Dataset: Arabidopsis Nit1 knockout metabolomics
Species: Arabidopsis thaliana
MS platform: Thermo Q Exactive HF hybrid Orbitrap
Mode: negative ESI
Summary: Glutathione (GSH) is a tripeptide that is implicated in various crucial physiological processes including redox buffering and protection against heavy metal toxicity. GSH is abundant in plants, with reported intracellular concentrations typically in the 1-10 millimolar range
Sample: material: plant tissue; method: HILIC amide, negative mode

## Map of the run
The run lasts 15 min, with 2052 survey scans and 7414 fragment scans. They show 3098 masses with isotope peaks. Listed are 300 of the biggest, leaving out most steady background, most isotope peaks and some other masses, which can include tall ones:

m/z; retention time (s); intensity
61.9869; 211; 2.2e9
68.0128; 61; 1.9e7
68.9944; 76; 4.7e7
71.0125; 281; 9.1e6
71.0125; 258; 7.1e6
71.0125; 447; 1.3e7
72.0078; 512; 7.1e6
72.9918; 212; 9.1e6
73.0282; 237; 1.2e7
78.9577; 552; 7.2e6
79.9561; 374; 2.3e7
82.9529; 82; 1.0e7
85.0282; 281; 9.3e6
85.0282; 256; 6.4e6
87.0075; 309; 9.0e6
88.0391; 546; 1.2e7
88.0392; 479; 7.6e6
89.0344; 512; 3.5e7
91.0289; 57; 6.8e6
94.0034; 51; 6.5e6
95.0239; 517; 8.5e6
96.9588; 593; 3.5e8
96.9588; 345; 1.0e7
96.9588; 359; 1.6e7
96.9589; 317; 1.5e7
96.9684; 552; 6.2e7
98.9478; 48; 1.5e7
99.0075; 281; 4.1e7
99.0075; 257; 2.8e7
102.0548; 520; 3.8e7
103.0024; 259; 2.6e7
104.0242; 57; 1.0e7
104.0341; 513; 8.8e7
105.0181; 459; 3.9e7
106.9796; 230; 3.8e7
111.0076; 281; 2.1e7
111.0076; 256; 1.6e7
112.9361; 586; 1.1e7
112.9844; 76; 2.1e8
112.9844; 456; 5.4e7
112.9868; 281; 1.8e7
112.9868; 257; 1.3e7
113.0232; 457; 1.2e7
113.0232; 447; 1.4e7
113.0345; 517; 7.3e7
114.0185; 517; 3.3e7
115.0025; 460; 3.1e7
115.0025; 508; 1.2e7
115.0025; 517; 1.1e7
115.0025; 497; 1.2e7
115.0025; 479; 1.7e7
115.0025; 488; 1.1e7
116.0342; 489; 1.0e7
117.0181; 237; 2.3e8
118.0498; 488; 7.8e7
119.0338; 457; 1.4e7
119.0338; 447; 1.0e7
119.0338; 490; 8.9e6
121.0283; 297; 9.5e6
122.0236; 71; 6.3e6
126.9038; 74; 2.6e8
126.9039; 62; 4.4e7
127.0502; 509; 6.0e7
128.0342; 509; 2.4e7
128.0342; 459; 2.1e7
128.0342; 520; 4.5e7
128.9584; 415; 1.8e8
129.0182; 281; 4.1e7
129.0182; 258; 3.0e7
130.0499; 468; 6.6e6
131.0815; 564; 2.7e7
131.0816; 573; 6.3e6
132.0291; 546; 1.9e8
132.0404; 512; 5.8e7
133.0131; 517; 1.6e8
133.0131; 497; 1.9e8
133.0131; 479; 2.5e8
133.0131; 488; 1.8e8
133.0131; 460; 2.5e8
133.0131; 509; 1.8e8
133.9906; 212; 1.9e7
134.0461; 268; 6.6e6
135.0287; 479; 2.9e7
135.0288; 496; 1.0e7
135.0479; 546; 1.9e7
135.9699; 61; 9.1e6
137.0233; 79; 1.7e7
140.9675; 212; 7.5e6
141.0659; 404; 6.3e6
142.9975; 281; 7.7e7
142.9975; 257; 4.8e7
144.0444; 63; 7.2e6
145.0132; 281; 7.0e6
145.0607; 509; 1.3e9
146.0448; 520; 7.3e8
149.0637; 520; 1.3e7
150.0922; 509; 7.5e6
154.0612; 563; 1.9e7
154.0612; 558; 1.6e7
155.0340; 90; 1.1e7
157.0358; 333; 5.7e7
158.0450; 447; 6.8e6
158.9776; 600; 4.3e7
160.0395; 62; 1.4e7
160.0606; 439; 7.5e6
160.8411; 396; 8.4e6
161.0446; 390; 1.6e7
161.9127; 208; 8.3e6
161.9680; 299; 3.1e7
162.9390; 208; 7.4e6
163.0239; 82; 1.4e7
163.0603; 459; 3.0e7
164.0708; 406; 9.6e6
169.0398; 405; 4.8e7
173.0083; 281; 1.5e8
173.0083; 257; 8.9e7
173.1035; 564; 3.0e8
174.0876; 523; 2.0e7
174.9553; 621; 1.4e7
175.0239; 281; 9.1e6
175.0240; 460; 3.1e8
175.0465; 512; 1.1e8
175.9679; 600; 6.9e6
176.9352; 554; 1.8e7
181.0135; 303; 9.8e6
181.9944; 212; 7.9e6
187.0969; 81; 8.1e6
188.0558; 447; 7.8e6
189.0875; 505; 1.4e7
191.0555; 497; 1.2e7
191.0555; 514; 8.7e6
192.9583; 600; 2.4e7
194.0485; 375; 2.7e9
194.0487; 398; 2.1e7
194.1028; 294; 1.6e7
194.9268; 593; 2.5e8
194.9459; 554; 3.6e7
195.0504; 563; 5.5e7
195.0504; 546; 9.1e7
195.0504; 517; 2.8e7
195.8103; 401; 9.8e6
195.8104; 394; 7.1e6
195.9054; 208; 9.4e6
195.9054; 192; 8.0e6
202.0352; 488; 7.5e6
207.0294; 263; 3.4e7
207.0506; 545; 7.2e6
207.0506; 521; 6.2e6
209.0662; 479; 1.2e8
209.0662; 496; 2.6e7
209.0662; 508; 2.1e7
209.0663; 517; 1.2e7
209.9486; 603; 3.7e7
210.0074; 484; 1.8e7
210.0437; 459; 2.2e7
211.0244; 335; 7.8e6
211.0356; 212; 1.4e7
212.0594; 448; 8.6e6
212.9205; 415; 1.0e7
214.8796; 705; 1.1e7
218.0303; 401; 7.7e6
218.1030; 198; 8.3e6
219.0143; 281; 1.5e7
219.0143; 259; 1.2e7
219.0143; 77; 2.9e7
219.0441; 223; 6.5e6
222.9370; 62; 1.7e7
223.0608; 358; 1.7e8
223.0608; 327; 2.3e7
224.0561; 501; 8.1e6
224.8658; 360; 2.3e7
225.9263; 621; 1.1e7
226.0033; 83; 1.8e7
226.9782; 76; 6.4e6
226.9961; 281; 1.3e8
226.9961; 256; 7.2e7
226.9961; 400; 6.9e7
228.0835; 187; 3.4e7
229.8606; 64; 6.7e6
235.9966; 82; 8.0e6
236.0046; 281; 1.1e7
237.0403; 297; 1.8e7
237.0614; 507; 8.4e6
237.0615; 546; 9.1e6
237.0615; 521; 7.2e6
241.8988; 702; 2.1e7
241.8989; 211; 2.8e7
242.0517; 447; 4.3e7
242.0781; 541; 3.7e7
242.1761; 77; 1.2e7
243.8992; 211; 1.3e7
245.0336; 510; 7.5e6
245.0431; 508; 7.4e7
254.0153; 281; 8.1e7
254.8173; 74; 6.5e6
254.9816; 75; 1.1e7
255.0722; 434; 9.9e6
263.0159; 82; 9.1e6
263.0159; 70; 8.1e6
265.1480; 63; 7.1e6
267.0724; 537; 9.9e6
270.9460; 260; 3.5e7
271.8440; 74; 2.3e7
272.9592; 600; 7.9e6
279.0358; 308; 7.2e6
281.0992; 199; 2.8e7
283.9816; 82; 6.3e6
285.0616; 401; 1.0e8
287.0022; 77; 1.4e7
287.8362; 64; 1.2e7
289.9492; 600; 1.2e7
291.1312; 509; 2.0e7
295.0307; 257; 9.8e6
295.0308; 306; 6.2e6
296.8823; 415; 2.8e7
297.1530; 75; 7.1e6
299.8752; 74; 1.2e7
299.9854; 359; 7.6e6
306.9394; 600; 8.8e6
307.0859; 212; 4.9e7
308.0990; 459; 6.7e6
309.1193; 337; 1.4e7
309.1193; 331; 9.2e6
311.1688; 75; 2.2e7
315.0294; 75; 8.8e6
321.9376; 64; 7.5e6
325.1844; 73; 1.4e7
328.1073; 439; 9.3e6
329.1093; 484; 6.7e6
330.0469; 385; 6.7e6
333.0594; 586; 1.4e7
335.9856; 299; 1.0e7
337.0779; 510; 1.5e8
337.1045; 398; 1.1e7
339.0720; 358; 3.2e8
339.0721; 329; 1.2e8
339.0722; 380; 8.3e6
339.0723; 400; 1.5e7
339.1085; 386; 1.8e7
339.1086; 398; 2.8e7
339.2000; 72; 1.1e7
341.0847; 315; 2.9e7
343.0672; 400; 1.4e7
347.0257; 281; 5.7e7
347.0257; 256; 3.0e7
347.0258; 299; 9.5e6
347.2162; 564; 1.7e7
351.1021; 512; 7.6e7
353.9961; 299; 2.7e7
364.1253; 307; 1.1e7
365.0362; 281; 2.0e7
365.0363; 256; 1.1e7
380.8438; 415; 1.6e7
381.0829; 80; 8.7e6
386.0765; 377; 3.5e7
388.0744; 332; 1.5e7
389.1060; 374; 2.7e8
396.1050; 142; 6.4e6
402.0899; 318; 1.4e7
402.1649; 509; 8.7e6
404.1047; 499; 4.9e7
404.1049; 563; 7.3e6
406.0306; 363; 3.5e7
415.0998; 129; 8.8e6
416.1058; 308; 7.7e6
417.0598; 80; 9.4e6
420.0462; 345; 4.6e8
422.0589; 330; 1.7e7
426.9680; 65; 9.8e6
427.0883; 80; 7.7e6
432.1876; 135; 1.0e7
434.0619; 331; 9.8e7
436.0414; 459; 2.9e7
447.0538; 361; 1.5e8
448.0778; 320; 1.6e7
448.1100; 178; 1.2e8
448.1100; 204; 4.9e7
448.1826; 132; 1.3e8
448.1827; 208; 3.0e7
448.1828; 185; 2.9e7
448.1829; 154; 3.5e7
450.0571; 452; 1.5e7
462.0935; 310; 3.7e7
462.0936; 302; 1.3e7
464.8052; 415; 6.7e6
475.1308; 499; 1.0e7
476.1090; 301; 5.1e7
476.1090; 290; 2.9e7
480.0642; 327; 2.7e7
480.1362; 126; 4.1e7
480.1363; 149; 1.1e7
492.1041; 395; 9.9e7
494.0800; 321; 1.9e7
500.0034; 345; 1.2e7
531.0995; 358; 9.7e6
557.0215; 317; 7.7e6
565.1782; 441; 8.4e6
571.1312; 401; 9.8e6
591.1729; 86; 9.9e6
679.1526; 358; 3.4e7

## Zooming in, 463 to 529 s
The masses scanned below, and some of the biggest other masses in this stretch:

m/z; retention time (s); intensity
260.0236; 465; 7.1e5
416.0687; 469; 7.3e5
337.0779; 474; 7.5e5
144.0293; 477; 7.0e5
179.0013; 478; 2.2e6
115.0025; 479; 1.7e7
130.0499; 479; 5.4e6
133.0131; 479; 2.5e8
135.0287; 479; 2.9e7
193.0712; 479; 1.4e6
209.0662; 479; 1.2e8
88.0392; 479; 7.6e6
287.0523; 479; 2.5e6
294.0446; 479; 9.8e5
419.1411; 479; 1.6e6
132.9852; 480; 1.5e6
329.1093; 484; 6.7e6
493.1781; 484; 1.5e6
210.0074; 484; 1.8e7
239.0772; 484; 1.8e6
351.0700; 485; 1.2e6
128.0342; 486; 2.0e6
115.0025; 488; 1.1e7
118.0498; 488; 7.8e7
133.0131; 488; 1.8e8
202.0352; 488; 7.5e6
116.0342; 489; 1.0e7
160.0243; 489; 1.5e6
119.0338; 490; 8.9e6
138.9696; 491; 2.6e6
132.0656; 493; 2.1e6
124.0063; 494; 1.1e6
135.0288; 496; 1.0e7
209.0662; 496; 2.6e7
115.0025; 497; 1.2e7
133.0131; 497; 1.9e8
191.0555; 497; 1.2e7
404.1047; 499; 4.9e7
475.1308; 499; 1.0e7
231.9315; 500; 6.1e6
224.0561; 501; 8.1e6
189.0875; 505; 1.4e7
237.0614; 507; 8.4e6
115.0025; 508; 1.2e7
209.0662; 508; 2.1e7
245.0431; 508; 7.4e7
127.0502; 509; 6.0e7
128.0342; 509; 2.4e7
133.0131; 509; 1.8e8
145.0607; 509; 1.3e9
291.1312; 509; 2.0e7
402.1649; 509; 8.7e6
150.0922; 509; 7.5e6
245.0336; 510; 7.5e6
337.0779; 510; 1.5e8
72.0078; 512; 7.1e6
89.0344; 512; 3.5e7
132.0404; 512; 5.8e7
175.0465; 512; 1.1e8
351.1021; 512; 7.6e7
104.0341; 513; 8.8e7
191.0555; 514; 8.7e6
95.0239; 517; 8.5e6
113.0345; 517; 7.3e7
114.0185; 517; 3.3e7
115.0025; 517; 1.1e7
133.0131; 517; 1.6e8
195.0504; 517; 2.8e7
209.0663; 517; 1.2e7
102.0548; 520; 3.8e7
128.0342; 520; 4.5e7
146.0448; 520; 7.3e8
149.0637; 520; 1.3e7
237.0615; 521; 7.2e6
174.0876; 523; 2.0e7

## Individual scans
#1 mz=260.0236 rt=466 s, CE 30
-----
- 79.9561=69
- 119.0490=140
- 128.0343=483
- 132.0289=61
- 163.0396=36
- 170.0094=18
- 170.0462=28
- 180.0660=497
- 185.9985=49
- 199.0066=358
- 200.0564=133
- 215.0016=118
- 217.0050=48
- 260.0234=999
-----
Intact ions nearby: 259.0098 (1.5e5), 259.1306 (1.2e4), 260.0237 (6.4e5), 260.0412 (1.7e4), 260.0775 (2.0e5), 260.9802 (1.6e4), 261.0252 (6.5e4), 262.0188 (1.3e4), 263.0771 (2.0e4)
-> Precursor loses SO3 to 180.0660. Candidate ion formulas, none certain: C9H10NO6S-, score 0.88. If right, neutral C9H11NO6S, [M-H]-. Assuming C9H10NO6S-: fragments: 199.0066 C8H7O4S-, 180.0660 C9H10NO3-, 163.0396 C9H7O3-, 132.0289 C4H6NO4-, 128.0343 C5H6NO3-, 119.0490 C8H7O-.

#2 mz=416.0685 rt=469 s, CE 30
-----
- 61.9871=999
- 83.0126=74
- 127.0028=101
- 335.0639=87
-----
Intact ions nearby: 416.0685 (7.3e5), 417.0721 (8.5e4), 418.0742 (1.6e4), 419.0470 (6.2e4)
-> Low-mass fragments fit 127.0028 C5H3O4-, 83.0126 C4H3O2-. Candidate ion formulas, none certain: C16H18NO10S-, score 0.09.

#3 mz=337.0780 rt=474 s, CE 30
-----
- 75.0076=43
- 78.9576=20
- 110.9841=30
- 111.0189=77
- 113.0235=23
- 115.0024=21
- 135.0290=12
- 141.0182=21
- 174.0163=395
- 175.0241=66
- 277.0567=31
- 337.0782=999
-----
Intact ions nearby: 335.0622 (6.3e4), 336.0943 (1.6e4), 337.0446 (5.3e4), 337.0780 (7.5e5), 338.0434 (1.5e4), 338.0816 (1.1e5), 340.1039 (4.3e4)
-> Precursor loses C6H10O5 to 175.0241. Low-mass fragments fit 115.0024 C4H3O4-, 113.0235 C5H5O3-, 75.0076 C2H3O3-. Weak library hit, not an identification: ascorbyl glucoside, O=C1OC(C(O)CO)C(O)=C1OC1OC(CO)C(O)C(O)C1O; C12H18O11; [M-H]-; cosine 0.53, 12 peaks.

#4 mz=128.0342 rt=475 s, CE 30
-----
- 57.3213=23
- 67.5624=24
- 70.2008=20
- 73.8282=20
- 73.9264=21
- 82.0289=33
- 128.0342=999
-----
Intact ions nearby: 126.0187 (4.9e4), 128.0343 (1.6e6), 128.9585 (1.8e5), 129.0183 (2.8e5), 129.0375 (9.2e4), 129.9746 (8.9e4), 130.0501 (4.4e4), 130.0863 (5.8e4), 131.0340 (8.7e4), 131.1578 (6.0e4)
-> Best ion formula, uncertain: C5H6NO3-. A better scan would help confirm this.

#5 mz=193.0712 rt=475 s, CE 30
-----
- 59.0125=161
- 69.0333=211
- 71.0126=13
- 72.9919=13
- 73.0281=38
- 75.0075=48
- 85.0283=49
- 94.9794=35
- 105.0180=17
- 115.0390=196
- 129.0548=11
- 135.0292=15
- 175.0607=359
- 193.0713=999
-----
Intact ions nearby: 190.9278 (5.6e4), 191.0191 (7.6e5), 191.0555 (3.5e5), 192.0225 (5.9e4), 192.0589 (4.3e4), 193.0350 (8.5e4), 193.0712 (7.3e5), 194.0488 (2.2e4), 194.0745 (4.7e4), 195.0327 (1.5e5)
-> Best ion formula, uncertain: C7H13O6-.
Possible structures for C7H14O6 [M-H]- (probability):
- 2,4,6,7-tetrahydroxyheptanoic acid, O=C(O)C(O)CC(O)CC(O)CO: 28%
- 3,5,6,7-tetrahydroxyheptanoic acid, O=C(O)CC(O)CC(O)C(O)CO: 9%
- 4,5,6,7-tetrahydroxyheptanoic acid, O=C(O)CCC(O)C(O)C(O)CO: 8%
- 2,5,6,7-tetrahydroxyheptanoic acid, O=C(O)C(O)CCC(O)C(O)CO: 6%
- 2,3,4,6-tetrahydroxy-5-methylhexanoic acid, CC(CO)C(O)C(O)C(O)C(=O)O: 3%
- something else: 46%
Peak formulas, by exact mass:
- 59.0125 C2H3O2-
- 69.0333 C4H5O-
- 73.0281 C3H5O2-
- 75.0075 C2H3O3-
- 85.0283 C4H5O2-
- 105.0180 C3H5O4- (loss of C4H8O2)
- 115.0390 C5H7O3- (loss of C2H6O3)
- 135.0292 C4H7O5- (loss of C3H6O)
- 175.0607 C7H11O5- (loss of H2O)
- 193.0713 C7H13O6- precursor

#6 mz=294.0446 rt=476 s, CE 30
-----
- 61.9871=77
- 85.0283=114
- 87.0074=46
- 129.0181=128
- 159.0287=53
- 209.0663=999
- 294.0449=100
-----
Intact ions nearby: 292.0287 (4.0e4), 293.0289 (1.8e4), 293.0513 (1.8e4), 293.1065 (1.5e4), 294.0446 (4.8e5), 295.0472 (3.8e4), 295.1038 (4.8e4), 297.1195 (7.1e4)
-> Candidate ion formulas, none certain: C13H12NO5S-, score 0.88. If right, neutral C13H13NO5S, [M-H]-. Assuming C13H12NO5S-: assigned ions: 159.0287 C6H7O5-, 129.0181 C5H5O4-, 87.0074 C3H3O3-, 85.0283 C4H5O2-.

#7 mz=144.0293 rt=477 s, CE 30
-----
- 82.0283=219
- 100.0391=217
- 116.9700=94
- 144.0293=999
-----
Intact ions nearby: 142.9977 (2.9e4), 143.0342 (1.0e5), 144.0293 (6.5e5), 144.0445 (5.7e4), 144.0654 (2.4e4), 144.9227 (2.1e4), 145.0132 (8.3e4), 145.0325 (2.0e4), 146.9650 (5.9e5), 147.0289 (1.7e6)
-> Ion C5H6NO4-, likely [M-H]- of C5H7NO4; structure open. A better scan would help confirm this.
Peak formulas, by exact mass:
- 82.0283 C4H4NO- (loss of CH2O3)
- 100.0391 C4H6NO2- (loss of CO2)
- 144.0293 C5H6NO4- precursor

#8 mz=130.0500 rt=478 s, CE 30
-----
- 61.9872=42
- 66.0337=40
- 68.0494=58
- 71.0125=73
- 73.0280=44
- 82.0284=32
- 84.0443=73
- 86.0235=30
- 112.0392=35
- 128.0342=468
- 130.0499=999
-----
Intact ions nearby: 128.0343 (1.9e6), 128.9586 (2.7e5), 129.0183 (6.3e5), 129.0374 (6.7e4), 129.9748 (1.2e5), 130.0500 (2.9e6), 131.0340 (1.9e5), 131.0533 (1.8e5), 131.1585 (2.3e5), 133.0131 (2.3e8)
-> Ion formula C5H8NO3-; adduct and structure open.

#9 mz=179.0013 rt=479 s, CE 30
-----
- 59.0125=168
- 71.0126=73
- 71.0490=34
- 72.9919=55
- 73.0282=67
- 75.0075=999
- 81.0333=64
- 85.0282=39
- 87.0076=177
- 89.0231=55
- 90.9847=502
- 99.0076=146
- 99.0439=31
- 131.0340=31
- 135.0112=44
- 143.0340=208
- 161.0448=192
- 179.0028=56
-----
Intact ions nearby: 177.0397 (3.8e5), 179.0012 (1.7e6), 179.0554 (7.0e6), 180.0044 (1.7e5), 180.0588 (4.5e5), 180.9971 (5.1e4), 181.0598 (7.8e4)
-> Candidate ion formulas, none certain: C5H7O5S-, score 0.85. If right, neutral C5H8O5S, [M-H]-. Assuming C5H7O5S-: assigned ions: 135.0112 C4H7O3S-, 99.0076 C4H3O3-, 90.9847 C2H3O2S-, 89.0231 C3H5O3-, 87.0076 C3H3O3-, 81.0333 C5H5O-, 75.0075 C2H3O3-, 73.0282 C3H5O2-, 72.9919 C2HO3-, 71.0126 C3H3O2-, 59.0125 C2H3O2-. The spectrum may be mixed.

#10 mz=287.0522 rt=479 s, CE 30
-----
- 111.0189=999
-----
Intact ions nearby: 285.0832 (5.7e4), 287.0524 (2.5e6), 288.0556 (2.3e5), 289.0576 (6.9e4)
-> Best ion formula, uncertain: C10H11N2O8-. A better scan would help confirm this.
Peak formulas, by exact mass:
- 111.0189 C4H3N2O2-

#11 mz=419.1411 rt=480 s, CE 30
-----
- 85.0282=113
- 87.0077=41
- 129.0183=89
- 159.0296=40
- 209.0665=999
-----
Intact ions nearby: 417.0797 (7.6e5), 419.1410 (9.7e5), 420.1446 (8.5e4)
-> Ion formula C14H27O14-; adduct and structure open. This ion alone may not settle the call.

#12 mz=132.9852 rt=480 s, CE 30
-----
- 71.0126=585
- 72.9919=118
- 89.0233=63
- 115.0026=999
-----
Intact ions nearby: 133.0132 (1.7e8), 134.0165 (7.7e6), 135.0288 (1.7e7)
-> Unassigned. The spectrum may be mixed.

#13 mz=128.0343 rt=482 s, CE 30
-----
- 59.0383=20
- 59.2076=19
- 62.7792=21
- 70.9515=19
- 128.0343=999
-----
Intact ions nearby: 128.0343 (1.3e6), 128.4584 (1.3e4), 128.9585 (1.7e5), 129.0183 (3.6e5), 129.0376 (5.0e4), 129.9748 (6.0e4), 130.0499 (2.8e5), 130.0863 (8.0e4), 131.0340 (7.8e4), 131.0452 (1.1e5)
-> Ion formula C5H6NO3-; adduct and structure open. A better scan would help confirm this.

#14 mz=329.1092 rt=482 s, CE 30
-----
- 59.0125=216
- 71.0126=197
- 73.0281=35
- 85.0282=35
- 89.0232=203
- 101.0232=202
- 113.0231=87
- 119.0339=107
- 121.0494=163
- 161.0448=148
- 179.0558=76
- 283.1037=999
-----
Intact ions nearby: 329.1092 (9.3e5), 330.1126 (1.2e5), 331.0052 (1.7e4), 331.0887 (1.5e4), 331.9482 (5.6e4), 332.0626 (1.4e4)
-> Ion formula C11H21O11-; adduct and structure open.
Peak formulas, by exact mass:
- 59.0125 C2H3O2-
- 71.0126 C3H3O2-
- 89.0232 C3H5O3-
- 101.0232 C4H5O3-
- 113.0231 C5H5O3-
- 119.0339 C4H7O4-
- 121.0494 C4H9O4-
- 161.0448 C6H9O5-

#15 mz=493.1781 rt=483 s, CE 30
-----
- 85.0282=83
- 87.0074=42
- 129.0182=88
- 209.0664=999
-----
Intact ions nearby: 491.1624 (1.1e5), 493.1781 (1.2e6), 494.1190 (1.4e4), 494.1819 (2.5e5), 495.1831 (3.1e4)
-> Low-mass fragments fit 85.0282 C4H5O2-. Candidate ion formulas, none certain: C18H29N4O12-, score 0.21.

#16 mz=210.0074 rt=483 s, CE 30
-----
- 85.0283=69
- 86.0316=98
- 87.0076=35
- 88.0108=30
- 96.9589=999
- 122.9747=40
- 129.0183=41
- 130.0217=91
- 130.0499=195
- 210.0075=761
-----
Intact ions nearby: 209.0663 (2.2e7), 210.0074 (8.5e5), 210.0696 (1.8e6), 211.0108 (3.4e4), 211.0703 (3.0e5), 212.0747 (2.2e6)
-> Ion C5H8NO6S-, likely [M-H]- of C5H9NO6S; structure open. The spectrum may be mixed.
Peak formulas, by exact mass:
- 85.0283 C4H5O2-
- 96.9589 HO4S-
- 122.9747 C2H3O4S- (loss of C3H5NO2)
- 129.0183 C5H5O4- (loss of H3NO2S)
- 130.0499 C5H8NO3- (loss of SO3)
- 210.0075 C5H8NO6S- precursor

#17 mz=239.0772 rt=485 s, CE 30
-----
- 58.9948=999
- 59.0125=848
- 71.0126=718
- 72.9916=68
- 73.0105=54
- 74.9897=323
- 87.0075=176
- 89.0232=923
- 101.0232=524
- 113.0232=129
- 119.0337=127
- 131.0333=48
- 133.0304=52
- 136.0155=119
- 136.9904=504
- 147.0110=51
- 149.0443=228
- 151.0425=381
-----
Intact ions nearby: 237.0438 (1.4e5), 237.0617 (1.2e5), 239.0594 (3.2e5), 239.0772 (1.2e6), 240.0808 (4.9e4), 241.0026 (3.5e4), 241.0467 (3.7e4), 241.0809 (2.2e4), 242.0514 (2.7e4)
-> Best ion formula, uncertain: C8H15O8-.
Peak formulas, by exact mass:
- 59.0125 C2H3O2-
- 71.0126 C3H3O2-
- 72.9916 C2HO3-
- 87.0075 C3H3O3-
- 89.0232 C3H5O3-
- 101.0232 C4H5O3-
- 113.0232 C5H5O3-
- 119.0337 C4H7O4-
- 131.0333 C5H7O4-
- 136.0155 C7H4O3-•
- 149.0443 C5H9O5- (loss of C3H6O3)

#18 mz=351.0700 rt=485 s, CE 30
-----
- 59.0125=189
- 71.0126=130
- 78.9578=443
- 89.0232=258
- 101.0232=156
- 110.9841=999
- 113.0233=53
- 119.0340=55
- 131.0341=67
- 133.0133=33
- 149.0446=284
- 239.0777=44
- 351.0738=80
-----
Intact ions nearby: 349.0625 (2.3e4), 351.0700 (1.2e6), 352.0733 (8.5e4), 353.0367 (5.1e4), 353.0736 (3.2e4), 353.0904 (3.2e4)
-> Candidate ion formulas, none certain: C9H20O12P-, score 0.70; C10H16N4O8P-, score 0.29. If right, neutral C9H21O12P, [M-H]-. Assuming C9H20O12P-: assigned ions: 149.0446 C5H9O5-, 131.0341 C5H7O4-, 119.0340 C4H7O4-, 113.0233 C5H5O3-, 110.9841 CH4O4P-, 101.0232 C4H5O3-, 89.0232 C3H5O3-, 78.9578 O3P-, 71.0126 C3H3O2-, 59.0125 C2H3O2-.

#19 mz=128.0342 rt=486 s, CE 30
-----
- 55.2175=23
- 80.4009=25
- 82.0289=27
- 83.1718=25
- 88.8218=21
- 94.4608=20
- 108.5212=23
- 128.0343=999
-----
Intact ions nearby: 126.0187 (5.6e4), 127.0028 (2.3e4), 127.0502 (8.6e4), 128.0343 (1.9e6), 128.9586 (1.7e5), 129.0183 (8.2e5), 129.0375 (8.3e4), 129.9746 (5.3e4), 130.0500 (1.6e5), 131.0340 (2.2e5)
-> Ion formula C5H6NO3-; adduct and structure open. A better scan would help confirm this.

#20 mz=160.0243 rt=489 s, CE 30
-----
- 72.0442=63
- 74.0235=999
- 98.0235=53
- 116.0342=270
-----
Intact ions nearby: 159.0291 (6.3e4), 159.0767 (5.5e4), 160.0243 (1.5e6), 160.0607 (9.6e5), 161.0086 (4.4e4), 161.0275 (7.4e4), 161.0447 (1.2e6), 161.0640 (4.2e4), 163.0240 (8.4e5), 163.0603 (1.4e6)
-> Ion C5H6NO5-, likely [M-H]- of C5H7NO5; structure open. Class: Carboxylic acids and derivatives.
Possible structures for C5H7NO5 [M-H]- (probability):
- 2-acetamidopropanedioic acid, CC(=O)NC(C(=O)O)C(=O)O: 15%
- 3-(carboxymethylamino)-3-oxopropanoic acid, O=C(O)CNC(=O)CC(=O)O: 7%
- something else: 78%
Peak formulas, by exact mass:
- 72.0442 C3H6NO- (loss of C2O4)
- 74.0235 C2H4NO2- (loss of C3H2O3)
- 98.0235 C4H4NO2- (loss of CH2O3)
- 116.0342 C4H6NO3- (loss of CO2)

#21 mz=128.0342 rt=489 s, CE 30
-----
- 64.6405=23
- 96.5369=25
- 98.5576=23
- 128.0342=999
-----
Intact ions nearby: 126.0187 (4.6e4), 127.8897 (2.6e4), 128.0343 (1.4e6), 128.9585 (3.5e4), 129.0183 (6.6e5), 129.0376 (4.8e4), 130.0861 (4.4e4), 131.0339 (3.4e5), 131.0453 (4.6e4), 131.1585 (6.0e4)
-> Best ion formula, uncertain: C5H6NO3-. A better scan would help confirm this.

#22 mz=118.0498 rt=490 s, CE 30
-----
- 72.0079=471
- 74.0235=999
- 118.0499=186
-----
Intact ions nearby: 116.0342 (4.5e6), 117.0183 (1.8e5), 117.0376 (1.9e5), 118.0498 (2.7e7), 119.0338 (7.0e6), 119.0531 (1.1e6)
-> threonine, CC(O)C(N)C(=O)O; C4H9NO3, [M-H]-. No standard was run. Class: Carboxylic acids and derivatives.
Possible structures for C4H9NO3 [M-H]- (probability):
- threonine, CC(O)C(N)C(=O)O: 93%
- something else: 7%
Peak formulas, by exact mass:
- 72.0079 C2H2NO2- (loss of C2H6O)
- 74.0235 C2H4NO2- glycinate
- 118.0499 C4H8NO3- precursor

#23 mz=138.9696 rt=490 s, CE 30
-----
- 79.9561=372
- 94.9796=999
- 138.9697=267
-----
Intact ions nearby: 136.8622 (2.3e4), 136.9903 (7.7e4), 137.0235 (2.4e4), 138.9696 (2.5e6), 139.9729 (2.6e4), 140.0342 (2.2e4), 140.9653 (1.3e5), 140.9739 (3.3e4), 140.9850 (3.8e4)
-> Likely Sulfoacetic acid, O=C(O)CS(=O)(=O)O (C2H4O5S, [M-H]-). Class: Organic sulfonic acids and derivatives.
Possible structures for C2H4O5S [M-H]- (probability):
- Sulfoacetic acid, O=C(O)CS(=O)(=O)O: 80%
- something else: 20%
Peak formulas, by exact mass:
- 94.9796 CH3O3S- (loss of CO2)
- 138.9697 C2H3O5S- precursor

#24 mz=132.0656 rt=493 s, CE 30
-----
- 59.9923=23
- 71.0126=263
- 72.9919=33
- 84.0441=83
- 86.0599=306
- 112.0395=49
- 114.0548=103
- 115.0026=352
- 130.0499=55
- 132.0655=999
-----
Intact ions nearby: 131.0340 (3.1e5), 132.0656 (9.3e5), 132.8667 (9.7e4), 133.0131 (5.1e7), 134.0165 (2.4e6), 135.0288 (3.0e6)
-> Ion formula C5H10NO3-; adduct and structure open. Class: Carboxylic acids and derivatives.
Peak formulas, by exact mass:
- 71.0126 C3H3O2- (loss of C2H7NO)
- 72.9919 C2HO3- (loss of C3H9N)
- 84.0441 C4H6NO- (loss of CH4O2)
- 86.0599 C4H8NO- (loss of CH2O2)
- 114.0548 C5H8NO2- (loss of H2O)
- 132.0655 C5H10NO3- precursor

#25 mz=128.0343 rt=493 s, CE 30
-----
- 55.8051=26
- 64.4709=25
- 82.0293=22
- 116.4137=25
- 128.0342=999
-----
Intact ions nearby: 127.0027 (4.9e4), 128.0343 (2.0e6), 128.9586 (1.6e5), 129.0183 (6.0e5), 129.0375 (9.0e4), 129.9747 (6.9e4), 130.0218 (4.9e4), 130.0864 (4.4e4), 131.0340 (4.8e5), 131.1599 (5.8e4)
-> Ion formula C5H6NO3-; adduct and structure open. A better scan would help confirm this.

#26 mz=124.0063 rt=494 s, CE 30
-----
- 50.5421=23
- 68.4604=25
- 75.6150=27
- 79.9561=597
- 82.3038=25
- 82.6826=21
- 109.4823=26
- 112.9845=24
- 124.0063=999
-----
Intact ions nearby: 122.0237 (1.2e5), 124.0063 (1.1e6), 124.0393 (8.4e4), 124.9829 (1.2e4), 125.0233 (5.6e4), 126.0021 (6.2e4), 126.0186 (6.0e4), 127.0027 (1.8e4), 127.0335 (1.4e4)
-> Reads as inorganic or metal-containing ion. A better scan would help confirm this.

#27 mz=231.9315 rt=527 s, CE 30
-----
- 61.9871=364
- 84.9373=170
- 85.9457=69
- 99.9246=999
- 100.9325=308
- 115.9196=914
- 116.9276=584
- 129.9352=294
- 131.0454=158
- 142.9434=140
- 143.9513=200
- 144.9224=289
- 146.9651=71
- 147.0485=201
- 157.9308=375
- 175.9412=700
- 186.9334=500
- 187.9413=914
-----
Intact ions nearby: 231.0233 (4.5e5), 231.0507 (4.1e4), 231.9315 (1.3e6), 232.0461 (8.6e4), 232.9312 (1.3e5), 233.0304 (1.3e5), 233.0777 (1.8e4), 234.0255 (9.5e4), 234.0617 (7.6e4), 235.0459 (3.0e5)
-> Reads as inorganic or metal-containing ion.

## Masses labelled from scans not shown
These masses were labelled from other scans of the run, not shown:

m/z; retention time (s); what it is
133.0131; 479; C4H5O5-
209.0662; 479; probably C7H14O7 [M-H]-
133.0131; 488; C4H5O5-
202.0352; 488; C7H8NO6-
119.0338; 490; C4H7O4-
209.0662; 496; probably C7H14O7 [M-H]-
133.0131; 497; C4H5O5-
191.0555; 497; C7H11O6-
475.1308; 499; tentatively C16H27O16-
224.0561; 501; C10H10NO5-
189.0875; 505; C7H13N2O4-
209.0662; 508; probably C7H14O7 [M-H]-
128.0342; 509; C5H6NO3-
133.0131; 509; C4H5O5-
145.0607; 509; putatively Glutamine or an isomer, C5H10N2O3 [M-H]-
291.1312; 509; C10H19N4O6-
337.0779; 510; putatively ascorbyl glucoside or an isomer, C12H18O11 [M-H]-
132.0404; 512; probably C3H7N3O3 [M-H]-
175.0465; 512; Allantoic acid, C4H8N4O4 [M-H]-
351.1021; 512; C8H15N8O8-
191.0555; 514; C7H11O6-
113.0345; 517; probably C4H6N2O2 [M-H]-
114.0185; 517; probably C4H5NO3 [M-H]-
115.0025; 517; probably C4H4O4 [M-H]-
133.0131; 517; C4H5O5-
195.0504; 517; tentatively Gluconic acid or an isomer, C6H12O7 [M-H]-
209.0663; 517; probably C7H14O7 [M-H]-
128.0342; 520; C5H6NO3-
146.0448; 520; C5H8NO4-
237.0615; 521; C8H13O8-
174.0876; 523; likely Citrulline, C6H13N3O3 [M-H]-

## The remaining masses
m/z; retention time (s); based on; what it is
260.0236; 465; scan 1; unassigned
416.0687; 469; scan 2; unassigned
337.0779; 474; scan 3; unassigned
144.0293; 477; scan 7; probably C5H7NO4 [M-H]-
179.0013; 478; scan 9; unassigned
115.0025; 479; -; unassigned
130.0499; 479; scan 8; probably C5H8NO3-
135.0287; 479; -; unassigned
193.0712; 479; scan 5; tentatively C7H13O6-
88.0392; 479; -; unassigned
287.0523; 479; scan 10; tentatively C10H11N2O8-
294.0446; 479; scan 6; unassigned
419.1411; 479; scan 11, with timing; probably [2M-H]- of the molecule that gives 209.0662 (C7H14O7)
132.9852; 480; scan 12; unassigned
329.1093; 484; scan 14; C11H21O11-
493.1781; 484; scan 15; unassigned
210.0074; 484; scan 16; probably C5H9NO6S [M-H]- (the spectrum may be mixed)
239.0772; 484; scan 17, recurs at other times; tentatively C8H15O8- (perhaps background, or a peak's tail)
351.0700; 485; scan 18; unassigned
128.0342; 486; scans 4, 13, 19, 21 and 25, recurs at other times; tentatively C5H6NO3- (perhaps background, or a peak's tail)
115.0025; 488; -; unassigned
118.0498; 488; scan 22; threonine, C4H9NO3 [M-H]-
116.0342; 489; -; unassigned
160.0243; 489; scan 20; probably C5H7NO5 [M-H]-
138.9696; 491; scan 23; likely Sulfoacetic acid, C2H4O5S [M-H]-
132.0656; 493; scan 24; C5H10NO3-
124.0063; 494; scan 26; probably an inorganic or metal-containing ion
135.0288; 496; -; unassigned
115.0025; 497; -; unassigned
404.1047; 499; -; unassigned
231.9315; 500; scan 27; probably an inorganic or metal-containing ion
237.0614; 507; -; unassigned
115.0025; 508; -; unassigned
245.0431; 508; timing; probably [M+Cl]- of the molecule that gives 209.0662 (C7H14O7)
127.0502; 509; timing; probably [M-H-H2O]- of the molecule that gives 145.0607 (putatively Glutamine or an isomer)
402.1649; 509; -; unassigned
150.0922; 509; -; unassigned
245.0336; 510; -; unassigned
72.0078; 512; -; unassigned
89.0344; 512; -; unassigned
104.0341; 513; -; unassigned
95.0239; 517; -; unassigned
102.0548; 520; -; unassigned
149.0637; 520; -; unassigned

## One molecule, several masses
- At 479 s, 2 masses probably come from one molecule, C7H14O7: 209.0662 [M-H]- and 419.1411 [2M-H]-.
- At 508 s, 2 masses probably come from one molecule, C7H14O7: 209.0662 [M-H]- and 245.0431 [M+Cl]-.
- At 509 s, 2 masses probably come from one molecule, putatively Glutamine or an isomer (C5H10N2O3): 145.0607 [M-H]- and 127.0502 [M-H-H2O]-.